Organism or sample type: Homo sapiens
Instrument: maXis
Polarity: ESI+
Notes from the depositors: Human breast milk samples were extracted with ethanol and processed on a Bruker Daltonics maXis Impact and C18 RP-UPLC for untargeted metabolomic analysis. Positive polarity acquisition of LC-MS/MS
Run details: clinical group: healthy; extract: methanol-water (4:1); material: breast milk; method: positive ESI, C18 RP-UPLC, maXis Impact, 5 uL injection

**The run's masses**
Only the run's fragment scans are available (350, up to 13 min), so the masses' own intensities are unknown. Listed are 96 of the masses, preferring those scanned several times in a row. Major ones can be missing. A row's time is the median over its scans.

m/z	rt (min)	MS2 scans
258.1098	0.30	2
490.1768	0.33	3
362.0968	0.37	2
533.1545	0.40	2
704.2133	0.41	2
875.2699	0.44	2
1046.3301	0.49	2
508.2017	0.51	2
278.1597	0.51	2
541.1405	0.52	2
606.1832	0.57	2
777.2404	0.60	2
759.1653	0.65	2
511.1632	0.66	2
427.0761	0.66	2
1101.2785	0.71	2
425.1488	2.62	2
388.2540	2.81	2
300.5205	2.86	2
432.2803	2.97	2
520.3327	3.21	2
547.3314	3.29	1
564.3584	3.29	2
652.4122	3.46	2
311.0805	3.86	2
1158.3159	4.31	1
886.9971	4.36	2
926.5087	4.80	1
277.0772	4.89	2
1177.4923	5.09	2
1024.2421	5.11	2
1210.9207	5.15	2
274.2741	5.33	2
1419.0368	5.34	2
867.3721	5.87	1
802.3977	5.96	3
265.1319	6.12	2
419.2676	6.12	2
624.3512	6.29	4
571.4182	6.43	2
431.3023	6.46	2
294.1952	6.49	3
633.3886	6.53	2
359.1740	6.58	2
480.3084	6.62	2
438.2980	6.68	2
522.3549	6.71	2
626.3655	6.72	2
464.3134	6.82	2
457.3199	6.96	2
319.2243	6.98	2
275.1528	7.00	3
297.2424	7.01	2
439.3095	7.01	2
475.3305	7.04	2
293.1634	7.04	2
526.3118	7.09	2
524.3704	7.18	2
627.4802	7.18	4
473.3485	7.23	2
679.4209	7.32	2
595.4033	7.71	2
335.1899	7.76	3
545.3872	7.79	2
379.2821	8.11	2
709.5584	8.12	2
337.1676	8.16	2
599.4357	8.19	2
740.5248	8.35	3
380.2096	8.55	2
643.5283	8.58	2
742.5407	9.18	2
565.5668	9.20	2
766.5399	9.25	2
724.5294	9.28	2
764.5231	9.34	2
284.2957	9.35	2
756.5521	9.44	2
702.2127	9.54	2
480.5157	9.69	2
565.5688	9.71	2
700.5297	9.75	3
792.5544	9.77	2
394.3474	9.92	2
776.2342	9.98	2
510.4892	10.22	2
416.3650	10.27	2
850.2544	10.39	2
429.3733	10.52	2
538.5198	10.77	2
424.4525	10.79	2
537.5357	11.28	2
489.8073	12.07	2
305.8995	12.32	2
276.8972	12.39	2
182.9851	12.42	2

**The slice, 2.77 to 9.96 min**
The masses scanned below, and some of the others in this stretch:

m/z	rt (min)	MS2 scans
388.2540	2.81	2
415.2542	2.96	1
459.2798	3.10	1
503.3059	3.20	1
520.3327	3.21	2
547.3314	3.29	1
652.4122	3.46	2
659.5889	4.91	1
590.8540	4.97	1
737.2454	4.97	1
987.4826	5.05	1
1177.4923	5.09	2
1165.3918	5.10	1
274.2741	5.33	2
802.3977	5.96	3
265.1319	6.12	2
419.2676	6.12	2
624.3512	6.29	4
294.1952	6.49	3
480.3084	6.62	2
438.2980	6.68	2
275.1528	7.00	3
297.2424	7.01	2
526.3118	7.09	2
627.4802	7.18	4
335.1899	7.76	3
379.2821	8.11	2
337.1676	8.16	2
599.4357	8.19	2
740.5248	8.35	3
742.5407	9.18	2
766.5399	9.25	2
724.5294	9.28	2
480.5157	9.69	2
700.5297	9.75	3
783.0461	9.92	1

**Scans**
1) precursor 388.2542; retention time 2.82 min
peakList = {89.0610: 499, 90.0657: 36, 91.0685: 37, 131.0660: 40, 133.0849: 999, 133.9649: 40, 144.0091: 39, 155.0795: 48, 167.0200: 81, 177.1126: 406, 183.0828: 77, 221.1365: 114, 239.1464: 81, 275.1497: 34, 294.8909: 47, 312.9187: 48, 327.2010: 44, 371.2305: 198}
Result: Composition C16H38NO9+; not identified further.

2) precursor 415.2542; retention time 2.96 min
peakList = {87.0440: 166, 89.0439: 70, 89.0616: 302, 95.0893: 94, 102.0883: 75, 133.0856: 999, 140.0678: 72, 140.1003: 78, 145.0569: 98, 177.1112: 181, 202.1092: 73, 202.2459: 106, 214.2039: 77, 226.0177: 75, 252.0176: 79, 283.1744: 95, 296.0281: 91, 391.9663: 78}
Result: Likely Nonaethylene glycol, OCCOCCOCCOCCOCCOCCOCCOCCOCCO (C18H38O10, [M+H]+). Estimated probability 0.81.
Structure candidates for C18H38O10 [M+H]+, most likely first: Nonaethylene glycol, OCCOCCOCCOCCOCCOCCOCCOCCOCCO (0.81); COCOCOCCCOCOCCCOCOCCCOCCOCCO (0.04); other (0.15)
Peak assignments: m/z 87.0440 C4H7O2+; m/z 133.0856 C6H13O3+; m/z 177.1112 C8H17O4+; m/z 283.1744 C12H27O7+

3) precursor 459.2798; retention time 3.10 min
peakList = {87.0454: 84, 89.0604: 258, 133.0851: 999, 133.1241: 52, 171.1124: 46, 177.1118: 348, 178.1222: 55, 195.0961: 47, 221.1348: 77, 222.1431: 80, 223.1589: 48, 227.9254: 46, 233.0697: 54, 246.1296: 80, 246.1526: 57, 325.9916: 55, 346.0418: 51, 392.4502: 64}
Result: Likely decaethylene glycol, OCCOCCOCCOCCOCCOCCOCCOCCOCCOCCO (C20H42O11, [M+H]+). Estimated probability 0.81.
Structure candidates for C20H42O11 [M+H]+, most likely first: decaethylene glycol, OCCOCCOCCOCCOCCOCCOCCOCCOCCOCCO (0.81); other (0.19)
Peak assignments: m/z 89.0604 C4H9O2+; m/z 133.0851 C6H13O3+; m/z 177.1118 C8H17O4+

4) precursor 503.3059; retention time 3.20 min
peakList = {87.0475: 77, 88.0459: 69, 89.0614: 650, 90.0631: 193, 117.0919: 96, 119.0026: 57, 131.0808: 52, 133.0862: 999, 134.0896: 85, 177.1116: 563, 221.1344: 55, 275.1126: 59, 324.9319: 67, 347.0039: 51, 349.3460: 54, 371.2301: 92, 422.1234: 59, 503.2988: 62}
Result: [M+H]+ of C22H46O12; best candidate, uncertain: undecaethylene glycol, OCCOCCOCCOCCOCCOCCOCCOCCOCCOCCOCCO. Another ion of the same compound would help confirm this. Estimated probability 0.55.
Peak assignments: m/z 117.0919 C6H13O2+; m/z 133.0862 C6H13O3+; m/z 177.1116 C8H17O4+; m/z 275.1126 C12H19O7+

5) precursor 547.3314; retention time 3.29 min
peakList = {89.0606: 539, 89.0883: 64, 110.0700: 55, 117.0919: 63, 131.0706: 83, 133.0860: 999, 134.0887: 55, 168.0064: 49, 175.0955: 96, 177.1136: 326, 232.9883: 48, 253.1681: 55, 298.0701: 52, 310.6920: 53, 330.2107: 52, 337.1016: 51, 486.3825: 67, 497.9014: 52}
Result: Likely dodecaethylene glycol, OCCOCCOCCOCCOCCOCCOCCOCCOCCOCCOCCOCCO (C24H50O13, [M+H]+). Estimated probability 0.82.
Structure candidates for C24H50O13 [M+H]+, most likely first: dodecaethylene glycol, OCCOCCOCCOCCOCCOCCOCCOCCOCCOCCOCCOCCO (0.82); OCCOCCOCCOCCOCCOCCCCOCCOCCOCCOCCOCCOO (0.03); other (0.15)
Peak assignments: m/z 89.0606 C4H9O2+; m/z 117.0919 C6H13O2+; m/z 131.0706 C6H11O3+; m/z 133.0860 C6H13O3+; m/z 175.0955 C8H15O4+

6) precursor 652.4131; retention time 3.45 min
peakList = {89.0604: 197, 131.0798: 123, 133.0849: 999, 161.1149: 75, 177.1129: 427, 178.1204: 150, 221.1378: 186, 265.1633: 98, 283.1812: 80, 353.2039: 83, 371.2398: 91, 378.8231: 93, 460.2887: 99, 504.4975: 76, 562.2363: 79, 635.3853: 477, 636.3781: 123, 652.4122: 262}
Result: Composition C28H62NO15+; not identified further. Estimated probability 0.97.
Peak assignments: m/z 89.0604 C4H9O2+; m/z 177.1129 C8H17O4+; m/z 221.1378 C10H21O5+; m/z 265.1633 C12H25O6+; m/z 635.3853 C28H59O15+ loss of NH3; m/z 636.3781 C27H58NO15+ loss of CH4; m/z 652.4122 precursor

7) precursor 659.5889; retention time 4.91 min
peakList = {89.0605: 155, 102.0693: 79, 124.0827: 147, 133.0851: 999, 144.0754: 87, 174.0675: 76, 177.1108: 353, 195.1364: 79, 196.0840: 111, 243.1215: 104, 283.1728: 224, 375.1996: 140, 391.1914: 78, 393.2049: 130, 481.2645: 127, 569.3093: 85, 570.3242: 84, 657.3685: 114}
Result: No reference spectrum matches. No confident formula. Low-mass fragments fit 89.0605 C4H9O2+. Commonly read as 89.0605 (polyethylene glycol unit), though other structures fit.

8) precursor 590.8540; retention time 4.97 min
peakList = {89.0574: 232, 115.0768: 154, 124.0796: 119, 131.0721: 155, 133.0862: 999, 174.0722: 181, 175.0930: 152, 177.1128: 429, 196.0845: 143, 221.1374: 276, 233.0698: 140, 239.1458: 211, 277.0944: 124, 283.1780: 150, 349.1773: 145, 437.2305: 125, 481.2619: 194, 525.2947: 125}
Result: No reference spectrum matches. No confident formula. Low-mass fragments fit 133.0862 C6H13O3+. Commonly read as 133.0862 (polyethylene glycol unit), though other structures fit.

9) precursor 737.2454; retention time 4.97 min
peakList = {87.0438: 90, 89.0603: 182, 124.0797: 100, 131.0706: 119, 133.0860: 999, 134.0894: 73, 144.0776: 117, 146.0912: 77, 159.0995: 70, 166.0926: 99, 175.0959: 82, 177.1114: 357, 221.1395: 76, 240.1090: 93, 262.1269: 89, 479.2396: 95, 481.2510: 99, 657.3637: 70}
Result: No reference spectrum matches. No confident formula. Low-mass fragments fit 131.0706 C6H11O3+, 89.0603 C4H9O2+, 87.0438 C4H7O2+. Commonly read as 89.0603 (polyethylene glycol unit), though other structures fit.

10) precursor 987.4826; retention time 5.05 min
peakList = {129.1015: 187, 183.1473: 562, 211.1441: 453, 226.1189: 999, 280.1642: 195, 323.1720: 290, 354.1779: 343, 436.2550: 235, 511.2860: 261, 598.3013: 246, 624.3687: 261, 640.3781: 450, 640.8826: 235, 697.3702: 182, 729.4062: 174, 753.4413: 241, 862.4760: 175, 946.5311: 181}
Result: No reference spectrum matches. No confident formula.

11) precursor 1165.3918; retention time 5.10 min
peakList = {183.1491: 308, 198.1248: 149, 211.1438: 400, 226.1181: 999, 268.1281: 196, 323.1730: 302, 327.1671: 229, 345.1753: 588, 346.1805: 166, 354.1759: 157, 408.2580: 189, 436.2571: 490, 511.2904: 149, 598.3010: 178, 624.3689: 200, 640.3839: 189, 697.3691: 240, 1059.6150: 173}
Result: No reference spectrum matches. No confident formula.

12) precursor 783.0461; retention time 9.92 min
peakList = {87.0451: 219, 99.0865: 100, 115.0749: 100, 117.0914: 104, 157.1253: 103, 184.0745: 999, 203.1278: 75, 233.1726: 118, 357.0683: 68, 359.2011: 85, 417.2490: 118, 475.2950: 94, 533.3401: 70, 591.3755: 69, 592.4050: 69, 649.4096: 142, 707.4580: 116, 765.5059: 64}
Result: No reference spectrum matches. No confident formula. Low-mass fragments fit 117.0914 C6H13O2+.

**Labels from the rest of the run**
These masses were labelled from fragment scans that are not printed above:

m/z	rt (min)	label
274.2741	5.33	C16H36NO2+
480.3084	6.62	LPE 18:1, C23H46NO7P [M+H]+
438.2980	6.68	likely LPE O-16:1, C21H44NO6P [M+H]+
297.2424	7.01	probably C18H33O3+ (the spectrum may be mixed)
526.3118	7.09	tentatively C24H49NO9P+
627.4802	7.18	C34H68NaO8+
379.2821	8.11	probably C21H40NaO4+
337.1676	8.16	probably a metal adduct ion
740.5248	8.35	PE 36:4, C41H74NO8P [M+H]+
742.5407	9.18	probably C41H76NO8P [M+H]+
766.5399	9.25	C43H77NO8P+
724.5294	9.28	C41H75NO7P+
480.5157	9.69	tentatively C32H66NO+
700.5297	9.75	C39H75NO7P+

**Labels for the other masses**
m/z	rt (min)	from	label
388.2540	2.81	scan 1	probably C16H38NO9+
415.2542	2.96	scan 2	likely Nonaethylene glycol, C18H38O10 [M+H]+, usually a lab contaminant
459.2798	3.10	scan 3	likely decaethylene glycol, C20H42O11 [M+H]+, usually a lab contaminant
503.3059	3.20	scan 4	tentatively undecaethylene glycol, C22H46O12 [M+H]+, usually a lab contaminant
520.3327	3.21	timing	probably [M+NH4]+ of the molecule that gives 503.3059 (tentatively undecaethylene glycol), usually a lab contaminant
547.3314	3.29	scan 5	likely dodecaethylene glycol, C24H50O13 [M+H]+, usually a lab contaminant
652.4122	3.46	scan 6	C28H62NO15+
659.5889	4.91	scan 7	unlabelled
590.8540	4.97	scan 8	unlabelled
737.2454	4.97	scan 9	unlabelled
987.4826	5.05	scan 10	unlabelled
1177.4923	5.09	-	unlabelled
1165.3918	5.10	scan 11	unlabelled
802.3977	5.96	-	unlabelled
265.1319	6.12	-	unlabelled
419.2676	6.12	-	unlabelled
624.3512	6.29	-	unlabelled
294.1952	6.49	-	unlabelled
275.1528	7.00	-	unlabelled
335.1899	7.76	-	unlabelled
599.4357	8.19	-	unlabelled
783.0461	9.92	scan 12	unlabelled

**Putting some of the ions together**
- At 3.20 min, 2 masses probably come from one molecule, tentatively undecaethylene glycol (C22H46O12), usually a lab contaminant: 503.3059 [M+H]+ and 520.3327 [M+NH4]+.